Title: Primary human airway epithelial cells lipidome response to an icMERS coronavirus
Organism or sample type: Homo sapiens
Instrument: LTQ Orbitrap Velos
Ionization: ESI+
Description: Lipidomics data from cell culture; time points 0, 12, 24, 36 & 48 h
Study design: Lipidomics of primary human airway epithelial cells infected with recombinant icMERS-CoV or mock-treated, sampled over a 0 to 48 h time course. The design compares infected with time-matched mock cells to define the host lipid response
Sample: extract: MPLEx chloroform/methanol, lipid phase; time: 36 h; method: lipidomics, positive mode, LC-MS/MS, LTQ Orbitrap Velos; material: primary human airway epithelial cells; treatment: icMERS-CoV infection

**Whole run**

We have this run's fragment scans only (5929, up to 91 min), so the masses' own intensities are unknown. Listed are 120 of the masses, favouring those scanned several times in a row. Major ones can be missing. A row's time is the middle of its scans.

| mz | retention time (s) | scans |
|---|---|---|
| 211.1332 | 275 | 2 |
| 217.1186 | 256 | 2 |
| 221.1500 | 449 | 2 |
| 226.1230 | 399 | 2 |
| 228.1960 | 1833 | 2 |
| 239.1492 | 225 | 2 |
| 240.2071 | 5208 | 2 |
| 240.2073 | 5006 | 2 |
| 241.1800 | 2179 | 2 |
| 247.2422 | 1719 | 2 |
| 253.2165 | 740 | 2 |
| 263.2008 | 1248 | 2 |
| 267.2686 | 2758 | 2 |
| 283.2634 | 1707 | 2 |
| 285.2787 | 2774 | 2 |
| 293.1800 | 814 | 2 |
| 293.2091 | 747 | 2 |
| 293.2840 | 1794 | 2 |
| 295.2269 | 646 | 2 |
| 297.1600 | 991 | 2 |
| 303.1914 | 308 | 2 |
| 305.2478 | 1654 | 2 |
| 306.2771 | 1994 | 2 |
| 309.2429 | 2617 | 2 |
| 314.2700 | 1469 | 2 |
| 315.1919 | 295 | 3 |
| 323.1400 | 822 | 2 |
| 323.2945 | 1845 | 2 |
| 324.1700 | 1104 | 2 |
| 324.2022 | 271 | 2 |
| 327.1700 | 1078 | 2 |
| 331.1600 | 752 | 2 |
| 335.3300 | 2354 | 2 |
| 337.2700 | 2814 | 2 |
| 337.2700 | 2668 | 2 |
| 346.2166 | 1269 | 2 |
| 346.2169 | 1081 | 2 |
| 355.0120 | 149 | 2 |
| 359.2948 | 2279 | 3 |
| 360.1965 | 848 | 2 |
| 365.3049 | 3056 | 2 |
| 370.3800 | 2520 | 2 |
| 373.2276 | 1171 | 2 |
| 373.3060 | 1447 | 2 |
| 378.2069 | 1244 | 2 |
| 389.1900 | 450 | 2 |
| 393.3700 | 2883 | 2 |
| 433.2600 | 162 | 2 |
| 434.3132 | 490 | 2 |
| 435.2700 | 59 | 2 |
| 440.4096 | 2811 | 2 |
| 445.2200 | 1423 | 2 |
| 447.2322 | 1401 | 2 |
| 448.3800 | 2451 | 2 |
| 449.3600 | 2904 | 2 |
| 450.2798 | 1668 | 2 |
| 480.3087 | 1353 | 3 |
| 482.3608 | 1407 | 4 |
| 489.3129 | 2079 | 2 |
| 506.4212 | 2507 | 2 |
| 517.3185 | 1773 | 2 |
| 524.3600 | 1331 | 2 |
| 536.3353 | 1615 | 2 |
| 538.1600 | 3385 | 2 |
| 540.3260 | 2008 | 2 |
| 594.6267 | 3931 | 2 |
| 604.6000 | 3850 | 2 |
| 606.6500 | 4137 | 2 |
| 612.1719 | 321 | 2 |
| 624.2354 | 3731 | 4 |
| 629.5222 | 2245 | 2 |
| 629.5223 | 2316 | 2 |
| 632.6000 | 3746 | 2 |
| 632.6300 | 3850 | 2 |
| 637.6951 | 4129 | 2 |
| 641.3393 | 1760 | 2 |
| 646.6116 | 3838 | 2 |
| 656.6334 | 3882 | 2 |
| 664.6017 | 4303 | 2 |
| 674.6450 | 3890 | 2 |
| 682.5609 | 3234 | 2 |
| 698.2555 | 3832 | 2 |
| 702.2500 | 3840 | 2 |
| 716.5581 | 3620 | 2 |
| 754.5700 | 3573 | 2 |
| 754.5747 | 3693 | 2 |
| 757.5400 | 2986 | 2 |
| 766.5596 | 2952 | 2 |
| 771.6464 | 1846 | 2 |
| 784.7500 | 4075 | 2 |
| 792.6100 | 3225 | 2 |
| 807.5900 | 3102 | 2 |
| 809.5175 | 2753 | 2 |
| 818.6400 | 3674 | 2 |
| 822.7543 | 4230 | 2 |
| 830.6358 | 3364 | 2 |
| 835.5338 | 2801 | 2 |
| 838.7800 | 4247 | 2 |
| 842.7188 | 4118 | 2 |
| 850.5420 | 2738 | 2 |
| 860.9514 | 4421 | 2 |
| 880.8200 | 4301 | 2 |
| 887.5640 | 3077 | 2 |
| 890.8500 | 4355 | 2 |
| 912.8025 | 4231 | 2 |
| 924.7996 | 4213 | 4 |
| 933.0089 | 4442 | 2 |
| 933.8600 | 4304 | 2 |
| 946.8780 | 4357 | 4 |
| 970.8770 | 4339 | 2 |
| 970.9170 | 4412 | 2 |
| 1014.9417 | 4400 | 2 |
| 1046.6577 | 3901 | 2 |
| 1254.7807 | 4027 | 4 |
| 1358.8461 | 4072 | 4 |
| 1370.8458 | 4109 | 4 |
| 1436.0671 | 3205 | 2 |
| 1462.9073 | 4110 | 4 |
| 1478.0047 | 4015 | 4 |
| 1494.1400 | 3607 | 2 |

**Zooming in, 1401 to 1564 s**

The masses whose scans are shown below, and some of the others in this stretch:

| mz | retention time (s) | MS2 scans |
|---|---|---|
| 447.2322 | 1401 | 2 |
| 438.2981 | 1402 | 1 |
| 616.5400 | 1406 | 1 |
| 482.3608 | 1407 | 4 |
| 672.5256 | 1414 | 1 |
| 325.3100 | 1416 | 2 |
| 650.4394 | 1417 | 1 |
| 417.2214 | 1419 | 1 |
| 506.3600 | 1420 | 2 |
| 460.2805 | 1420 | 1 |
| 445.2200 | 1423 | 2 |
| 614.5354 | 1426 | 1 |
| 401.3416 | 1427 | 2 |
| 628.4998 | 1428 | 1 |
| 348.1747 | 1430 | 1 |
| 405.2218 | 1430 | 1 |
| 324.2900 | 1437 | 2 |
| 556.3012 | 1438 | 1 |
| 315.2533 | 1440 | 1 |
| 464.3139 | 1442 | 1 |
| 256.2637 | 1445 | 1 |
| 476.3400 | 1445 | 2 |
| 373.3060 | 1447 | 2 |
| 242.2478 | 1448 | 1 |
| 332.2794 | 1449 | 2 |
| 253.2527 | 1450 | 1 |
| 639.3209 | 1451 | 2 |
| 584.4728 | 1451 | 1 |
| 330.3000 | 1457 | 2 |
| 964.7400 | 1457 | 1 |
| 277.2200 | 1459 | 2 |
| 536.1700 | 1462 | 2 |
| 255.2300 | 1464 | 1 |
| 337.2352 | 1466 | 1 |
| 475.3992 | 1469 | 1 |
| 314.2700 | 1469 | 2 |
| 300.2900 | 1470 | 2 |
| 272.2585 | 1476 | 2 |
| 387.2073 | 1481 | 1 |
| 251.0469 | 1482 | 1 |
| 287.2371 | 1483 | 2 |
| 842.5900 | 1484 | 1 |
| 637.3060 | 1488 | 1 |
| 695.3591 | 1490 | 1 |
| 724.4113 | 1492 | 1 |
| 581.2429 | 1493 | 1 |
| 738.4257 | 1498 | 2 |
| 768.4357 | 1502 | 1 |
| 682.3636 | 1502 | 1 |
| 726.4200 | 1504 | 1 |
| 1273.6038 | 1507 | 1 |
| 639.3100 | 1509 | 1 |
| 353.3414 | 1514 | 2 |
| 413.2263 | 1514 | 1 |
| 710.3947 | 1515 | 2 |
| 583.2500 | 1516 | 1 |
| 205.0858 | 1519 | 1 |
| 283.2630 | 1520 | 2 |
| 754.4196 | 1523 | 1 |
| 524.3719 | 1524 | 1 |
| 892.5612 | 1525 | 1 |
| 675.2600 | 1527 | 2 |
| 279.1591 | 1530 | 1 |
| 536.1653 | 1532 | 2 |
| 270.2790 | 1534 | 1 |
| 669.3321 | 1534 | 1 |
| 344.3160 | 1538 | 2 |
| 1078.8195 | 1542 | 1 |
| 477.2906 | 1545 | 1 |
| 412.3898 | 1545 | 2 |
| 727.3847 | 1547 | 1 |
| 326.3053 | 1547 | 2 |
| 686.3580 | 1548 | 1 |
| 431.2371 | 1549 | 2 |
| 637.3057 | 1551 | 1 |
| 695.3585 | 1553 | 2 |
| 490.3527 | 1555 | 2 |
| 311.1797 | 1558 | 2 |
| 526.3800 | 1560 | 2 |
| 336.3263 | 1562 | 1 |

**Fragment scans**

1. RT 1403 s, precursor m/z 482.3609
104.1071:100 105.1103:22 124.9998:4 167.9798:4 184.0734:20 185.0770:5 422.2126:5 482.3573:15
Likely the lipid LPC O-16:0 (C24H52NO6P, [M+H]+). Estimated probability 0.87.
Peak formulas, by exact mass:
- 104.1071 C5H14NO+
- 124.9998 C2H6O4P+
- 184.0734 C5H15NO4P+
- 482.3573 C24H53NO6P+ (precursor)

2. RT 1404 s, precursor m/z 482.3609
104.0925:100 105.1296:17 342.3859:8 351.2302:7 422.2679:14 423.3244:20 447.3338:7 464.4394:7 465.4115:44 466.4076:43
The ion is C24H53NO6P+. This scan alone may not settle the call.

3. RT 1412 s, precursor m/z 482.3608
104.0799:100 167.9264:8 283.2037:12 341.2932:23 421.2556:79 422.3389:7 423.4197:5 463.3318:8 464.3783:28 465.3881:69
The ion is C24H53NO6P+. This scan alone may not settle the call. Some main peaks are unassigned, so the spectrum may be mixed.

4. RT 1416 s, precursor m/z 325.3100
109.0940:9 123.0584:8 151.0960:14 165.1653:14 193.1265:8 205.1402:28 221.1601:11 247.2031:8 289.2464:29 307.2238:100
The ion is C21H41O2+. This scan alone may not settle the call. Some main peaks are unassigned, so the spectrum may be mixed.

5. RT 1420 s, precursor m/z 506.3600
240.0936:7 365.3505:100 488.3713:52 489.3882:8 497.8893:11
The ion is C26H53NO6P+. This scan alone may not settle the call.

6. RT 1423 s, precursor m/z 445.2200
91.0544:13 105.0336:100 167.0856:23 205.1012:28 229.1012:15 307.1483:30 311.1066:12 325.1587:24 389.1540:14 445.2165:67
Small ions: 91.0544 C7H7+.

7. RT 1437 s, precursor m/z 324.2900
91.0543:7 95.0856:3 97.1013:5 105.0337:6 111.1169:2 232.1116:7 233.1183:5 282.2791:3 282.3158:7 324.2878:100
Ion formula probably C20H38NO2+. This scan alone may not settle the call.

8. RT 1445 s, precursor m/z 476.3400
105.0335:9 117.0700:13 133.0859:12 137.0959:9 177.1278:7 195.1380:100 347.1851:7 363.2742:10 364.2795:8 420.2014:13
Small ions: 117.0700 C9H9+. Tentative formulas, best first: C25H50NO5S+, score 0.29.

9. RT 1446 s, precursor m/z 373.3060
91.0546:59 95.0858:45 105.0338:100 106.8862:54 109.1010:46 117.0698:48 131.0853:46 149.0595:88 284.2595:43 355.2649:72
Ion formula probably C20H41N2O4+. This scan alone may not settle the call. Estimated probability 0.81.
Peak formulas, by exact mass:
- 91.0546 C7H7+
- 95.0858 C7H11+
- 105.0338 C7H5O+
- 109.1010 C8H13+
- 117.0698 C9H9+
- 131.0853 C10H11+
- 149.0595 C9H9O2+
- 284.2595 C17H34NO2+

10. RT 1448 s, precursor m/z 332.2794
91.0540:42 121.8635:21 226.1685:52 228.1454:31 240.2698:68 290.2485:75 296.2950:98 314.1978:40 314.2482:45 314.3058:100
Ion formula probably C18H38NO4+. This scan alone may not settle the call.

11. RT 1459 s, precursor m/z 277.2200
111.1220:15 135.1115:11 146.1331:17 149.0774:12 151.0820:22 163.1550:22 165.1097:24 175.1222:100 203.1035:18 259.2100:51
Mass differences fit H2O to 259.2100.

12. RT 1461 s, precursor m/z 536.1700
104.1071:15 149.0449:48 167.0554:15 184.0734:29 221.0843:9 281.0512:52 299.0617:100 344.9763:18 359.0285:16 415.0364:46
Small ions: 104.1071 C5H14NO+.

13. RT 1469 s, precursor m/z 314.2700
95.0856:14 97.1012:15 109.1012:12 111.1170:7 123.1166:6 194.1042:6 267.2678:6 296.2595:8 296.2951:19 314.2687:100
Ion C18H36NO3+, likely [M+H]+ of C18H35NO3; structure open. Estimated probability 0.79.
Peak formulas, by exact mass:
- 95.0856 C7H11+
- 97.1012 C7H13+
- 109.1012 C8H13+
- 111.1170 C8H15+
- 123.1166 C9H15+
- 296.2595 C18H34NO2+
- 314.2687 C18H36NO3+ (precursor)

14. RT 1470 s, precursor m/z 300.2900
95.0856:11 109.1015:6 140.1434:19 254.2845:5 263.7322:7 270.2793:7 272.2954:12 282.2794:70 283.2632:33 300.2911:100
Tentatively Palmitoylethanolamide, CCCCCCCCCCCCCCCC(=O)NCCO or a related isomer (C18H37NO2, [M+H]+). Estimated probability 0.57. Likely class: Organonitrogen compounds.
Peak formulas, by exact mass:
- 95.0856 C7H11+
- 109.1015 C8H13+
- 140.1434 C9H18N+
- 254.2845 C17H36N+
- 270.2793 C17H36NO+
- 272.2954 C17H38NO+
- 282.2794 C18H36NO+
- 283.2632 C18H35O2+
- 300.2911 C18H38NO2+ (precursor)

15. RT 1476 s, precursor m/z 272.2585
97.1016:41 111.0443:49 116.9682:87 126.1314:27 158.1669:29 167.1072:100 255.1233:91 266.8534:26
Ion formula probably C16H34NO2+.

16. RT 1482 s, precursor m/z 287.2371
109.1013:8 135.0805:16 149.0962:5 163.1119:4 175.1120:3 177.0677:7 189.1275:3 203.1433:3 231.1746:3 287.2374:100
Ion C20H31O+, likely [M+H]+ of C20H30O; structure open. Estimated probability 0.83.
Peak formulas, by exact mass:
- 109.1013 C8H13+
- 135.0805 C9H11O+
- 149.0962 C10H13O+
- 163.1119 C11H15O+
- 175.1120 C12H15O+
- 189.1275 C13H17O+
- 203.1433 C14H19O+
- 231.1746 C16H23O+
- 287.2374 C20H31O+ (precursor)

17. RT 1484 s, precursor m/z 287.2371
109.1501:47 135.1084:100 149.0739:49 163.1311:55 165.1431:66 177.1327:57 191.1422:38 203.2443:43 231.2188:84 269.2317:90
Ion formula probably C20H31O+. Some main peaks are unassigned, so the spectrum may be mixed.

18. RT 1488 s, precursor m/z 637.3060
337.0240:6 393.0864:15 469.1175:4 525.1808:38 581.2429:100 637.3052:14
Mass differences fit C4H8 to 581.2429. Tentative formulas, best first: C29H49O15+, score 0.74. The first would be C29H48O15 as [M+H]+. If C29H49O15+: fragments: 581.2429 C25H41O15+, 525.1808 C21H33O15+, 469.1175 C17H25O15+, 393.0864 C11H21O15+.

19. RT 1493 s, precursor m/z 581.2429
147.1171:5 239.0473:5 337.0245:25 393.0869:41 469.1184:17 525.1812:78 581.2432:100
Mass differences fit C4H8 to 525.1812. Small ions: 147.1171 C11H15+.

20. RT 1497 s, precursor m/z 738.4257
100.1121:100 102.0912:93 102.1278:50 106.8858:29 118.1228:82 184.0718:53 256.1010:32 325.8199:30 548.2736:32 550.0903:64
Small ions: 118.1228 C6H16NO+, 102.1278 C6H16N+, 100.1121 C6H14N+.

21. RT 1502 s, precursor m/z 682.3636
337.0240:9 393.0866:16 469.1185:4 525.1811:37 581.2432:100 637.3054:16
Mass differences fit C2H7N to 637.3054. Tentative formulas, best first: C35H56NO10S+, score 0.08.

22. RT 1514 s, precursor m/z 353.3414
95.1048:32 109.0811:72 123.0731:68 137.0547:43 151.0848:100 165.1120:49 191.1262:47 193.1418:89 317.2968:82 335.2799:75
The ion is C23H45O2+. This scan alone may not settle the call. Some main peaks are unassigned, so the spectrum may be mixed.

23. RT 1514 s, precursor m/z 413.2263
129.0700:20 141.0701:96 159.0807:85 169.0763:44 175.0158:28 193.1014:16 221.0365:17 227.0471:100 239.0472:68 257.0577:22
Small ions: 141.0701 C11H9+, 129.0700 C10H9+.

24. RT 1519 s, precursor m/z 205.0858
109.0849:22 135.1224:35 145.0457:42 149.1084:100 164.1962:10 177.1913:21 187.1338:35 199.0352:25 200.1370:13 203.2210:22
Ion formula probably C12H13O3+. This scan alone may not settle the call. Some main peaks are unassigned, so the spectrum may be mixed.

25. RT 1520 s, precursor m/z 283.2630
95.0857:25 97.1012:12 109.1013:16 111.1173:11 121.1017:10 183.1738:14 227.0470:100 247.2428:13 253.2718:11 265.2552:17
Ion C18H35O2+, likely [M+H]+ of C18H34O2; structure open.

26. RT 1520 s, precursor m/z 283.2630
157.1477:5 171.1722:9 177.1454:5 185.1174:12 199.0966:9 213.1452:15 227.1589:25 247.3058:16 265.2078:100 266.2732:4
Ion formula probably C18H35O2+. Some main peaks are unassigned, so the spectrum may be mixed.

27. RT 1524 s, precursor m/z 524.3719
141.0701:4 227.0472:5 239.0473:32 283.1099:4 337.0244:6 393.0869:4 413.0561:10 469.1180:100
The ion is C26H55NO7P+. Some main peaks are unassigned, so the spectrum may be mixed.

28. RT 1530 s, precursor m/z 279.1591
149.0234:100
Ion C16H23O4+, likely [M+H]+ of C16H22O4; structure open. Estimated probability 0.99. Likely class: Benzene and substituted derivatives.
Peak formulas, by exact mass:
- 149.0234 C8H5O3+

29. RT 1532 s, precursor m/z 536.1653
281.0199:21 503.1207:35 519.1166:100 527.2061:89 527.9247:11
Likely siloxane background ion. This scan alone may not settle the call. Estimated probability 0.93.

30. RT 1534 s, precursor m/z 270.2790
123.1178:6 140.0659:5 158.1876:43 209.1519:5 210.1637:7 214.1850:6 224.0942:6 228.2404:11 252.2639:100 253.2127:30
Ion formula probably C17H36NO+. Some main peaks are unassigned, so the spectrum may be mixed.

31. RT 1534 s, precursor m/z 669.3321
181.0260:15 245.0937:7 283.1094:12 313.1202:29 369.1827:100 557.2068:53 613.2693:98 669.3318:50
Mass differences fit C4H8 to 613.2693. Tentative formulas, best first: C41H46N2NaO5+, score 0.11.

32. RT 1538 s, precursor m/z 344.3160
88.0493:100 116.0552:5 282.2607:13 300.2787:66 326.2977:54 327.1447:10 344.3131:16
The ion is C20H42NO3+. Some main peaks are unassigned, so the spectrum may be mixed.

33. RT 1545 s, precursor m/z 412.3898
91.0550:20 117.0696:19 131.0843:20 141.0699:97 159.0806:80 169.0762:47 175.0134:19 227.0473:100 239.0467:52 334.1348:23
Small ions: 141.0699 C11H9+, 117.0696 C9H9+, 91.0550 C7H7+.

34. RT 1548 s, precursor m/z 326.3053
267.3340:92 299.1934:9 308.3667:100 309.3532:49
The ion is C20H40NO2+. Some main peaks are unassigned, so the spectrum may be mixed.

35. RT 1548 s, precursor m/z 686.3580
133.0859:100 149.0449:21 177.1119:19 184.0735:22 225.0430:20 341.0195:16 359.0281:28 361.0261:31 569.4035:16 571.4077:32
Not annotated.

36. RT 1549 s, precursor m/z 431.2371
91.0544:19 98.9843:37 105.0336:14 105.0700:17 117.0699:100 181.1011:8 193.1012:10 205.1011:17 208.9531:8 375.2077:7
Small ions: 117.0699 C9H9+, 105.0700 C8H9+, 91.0544 C7H7+.

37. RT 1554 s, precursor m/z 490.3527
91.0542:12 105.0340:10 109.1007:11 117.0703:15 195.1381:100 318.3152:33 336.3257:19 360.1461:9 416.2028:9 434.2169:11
Tentative formulas, best first: C29H48NO5+, score 0.64. If C29H48NO5+: assigned ions: 336.3257 C22H42NO+, 318.3152 C22H40N+, 195.1381 C12H19O2+, 117.0703 C9H9+, 109.1007 C8H13+, 105.0340 C7H5O+, 91.0542 C7H7+.

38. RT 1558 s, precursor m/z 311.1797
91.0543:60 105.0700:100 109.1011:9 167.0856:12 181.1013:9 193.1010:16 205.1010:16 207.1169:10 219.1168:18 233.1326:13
Mass differences fit C6H6 to 233.1326. Tentative formulas, best first: C24H23+, score 0.75; C16H27N2O2S+, score 0.17. If C24H23+: peaks explained: 233.1326 C18H17+, 219.1168 C17H15+, 207.1169 C16H15+, 205.1010 C16H13+, 193.1010 C15H13+, 181.1013 C14H13+, 167.0856 C13H11+, 109.1011 C8H13+, 105.0700 C8H9+, 91.0543 C7H7+.

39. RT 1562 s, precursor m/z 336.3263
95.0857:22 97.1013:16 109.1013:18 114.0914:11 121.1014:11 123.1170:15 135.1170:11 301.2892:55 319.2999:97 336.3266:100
Tentatively the lipid FA 22:2 amide (C22H41NO, [M+H]+). Estimated probability 0.81.
Peak formulas, by exact mass:
- 95.0857 C7H11+
- 97.1013 C7H13+
- 109.1013 C8H13+
- 114.0914 C6H12NO+
- 121.1014 C9H13+
- 123.1170 C9H15+
- 135.1170 C10H15+
- 301.2892 C22H37+
- 319.2999 C22H39O+
- 336.3266 C22H42NO+ (precursor)

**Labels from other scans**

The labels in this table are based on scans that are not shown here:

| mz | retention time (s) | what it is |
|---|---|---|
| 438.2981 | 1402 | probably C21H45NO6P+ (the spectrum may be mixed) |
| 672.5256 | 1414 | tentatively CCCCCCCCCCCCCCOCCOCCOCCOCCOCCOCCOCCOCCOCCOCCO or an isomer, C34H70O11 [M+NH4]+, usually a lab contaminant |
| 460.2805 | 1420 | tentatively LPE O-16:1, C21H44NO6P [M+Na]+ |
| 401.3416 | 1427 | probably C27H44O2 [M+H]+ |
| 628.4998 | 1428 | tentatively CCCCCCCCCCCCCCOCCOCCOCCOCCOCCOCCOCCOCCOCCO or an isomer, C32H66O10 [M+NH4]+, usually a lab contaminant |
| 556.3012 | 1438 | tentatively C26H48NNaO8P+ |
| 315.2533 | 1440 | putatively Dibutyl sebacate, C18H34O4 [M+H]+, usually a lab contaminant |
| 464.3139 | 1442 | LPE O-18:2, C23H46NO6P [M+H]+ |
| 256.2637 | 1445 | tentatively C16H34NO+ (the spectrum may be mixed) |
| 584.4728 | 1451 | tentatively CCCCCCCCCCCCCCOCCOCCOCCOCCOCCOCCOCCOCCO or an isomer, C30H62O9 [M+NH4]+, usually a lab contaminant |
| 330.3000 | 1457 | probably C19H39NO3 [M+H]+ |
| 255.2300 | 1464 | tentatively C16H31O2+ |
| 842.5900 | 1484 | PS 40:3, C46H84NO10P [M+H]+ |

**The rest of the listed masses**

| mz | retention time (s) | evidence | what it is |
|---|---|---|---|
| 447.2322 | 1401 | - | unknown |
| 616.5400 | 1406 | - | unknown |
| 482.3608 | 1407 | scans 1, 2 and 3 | likely LPC O-16:0, C24H52NO6P [M+H]+ |
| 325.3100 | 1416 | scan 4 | probably C21H41O2+ (the spectrum may be mixed) |
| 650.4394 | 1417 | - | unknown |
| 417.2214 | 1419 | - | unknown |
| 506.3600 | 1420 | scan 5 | probably C26H53NO6P+ |
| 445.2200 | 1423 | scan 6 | unknown |
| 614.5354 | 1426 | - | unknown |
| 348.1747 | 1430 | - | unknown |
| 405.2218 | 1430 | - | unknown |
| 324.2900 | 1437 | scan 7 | tentatively C20H38NO2+ |
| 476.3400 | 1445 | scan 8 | unknown |
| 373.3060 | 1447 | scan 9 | tentatively C20H41N2O4+ |
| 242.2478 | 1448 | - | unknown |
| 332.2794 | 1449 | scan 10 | tentatively C18H38NO4+ |
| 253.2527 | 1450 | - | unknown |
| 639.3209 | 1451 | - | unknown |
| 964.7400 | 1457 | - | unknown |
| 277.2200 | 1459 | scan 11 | unknown |
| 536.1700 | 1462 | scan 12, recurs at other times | unknown (perhaps background, or a peak's tail) |
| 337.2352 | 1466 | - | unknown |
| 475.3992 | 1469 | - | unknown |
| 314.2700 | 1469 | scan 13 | probably C18H35NO3 [M+H]+ |
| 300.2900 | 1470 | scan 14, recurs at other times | tentatively Palmitoylethanolamide or an isomer, C18H37NO2 [M+H]+ (perhaps background, or a peak's tail) |
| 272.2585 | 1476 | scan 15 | tentatively C16H34NO2+ |
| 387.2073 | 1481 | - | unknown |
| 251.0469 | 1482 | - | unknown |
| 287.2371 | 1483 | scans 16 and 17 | probably C20H30O [M+H]+ |
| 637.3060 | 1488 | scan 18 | unknown |
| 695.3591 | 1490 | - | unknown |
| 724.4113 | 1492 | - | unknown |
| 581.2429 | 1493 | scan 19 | unknown |
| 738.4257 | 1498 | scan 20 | unknown |
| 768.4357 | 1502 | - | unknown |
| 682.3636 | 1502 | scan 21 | unknown |
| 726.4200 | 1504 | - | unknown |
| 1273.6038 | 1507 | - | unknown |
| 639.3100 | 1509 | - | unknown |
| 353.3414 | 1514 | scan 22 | probably C23H45O2+ (the spectrum may be mixed) |
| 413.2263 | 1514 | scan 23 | unknown |
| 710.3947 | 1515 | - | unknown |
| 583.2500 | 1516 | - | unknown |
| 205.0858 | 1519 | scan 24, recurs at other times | tentatively C12H13O3+ (the spectrum may be mixed) (perhaps background, or a peak's tail) |
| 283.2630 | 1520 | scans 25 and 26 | probably C18H34O2 [M+H]+ |
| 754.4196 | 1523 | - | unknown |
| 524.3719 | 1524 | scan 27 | probably C26H55NO7P+ (the spectrum may be mixed) |
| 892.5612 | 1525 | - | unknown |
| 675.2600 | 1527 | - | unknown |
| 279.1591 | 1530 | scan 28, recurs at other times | probably C16H22O4 [M+H]+ (perhaps background, or a peak's tail) |
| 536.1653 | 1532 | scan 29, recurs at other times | probably a siloxane background ion (perhaps background, or a peak's tail) |
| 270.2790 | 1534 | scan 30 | tentatively C17H36NO+ (the spectrum may be mixed) |
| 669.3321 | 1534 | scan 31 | unknown |
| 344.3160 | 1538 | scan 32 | probably C20H42NO3+ (the spectrum may be mixed) |
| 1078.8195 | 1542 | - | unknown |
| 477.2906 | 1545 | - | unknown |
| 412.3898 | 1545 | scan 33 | unknown |
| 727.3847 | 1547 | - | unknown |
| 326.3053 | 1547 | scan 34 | probably C20H40NO2+ (the spectrum may be mixed) |
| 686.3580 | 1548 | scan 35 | unknown |
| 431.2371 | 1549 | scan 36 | unknown |
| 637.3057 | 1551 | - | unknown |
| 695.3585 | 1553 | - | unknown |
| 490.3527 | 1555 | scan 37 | unknown |
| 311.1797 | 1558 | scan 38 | unknown |
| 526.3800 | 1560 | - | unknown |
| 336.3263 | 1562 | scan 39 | tentatively FA 22:2 amide, C22H41NO [M+H]+, usually a lab contaminant |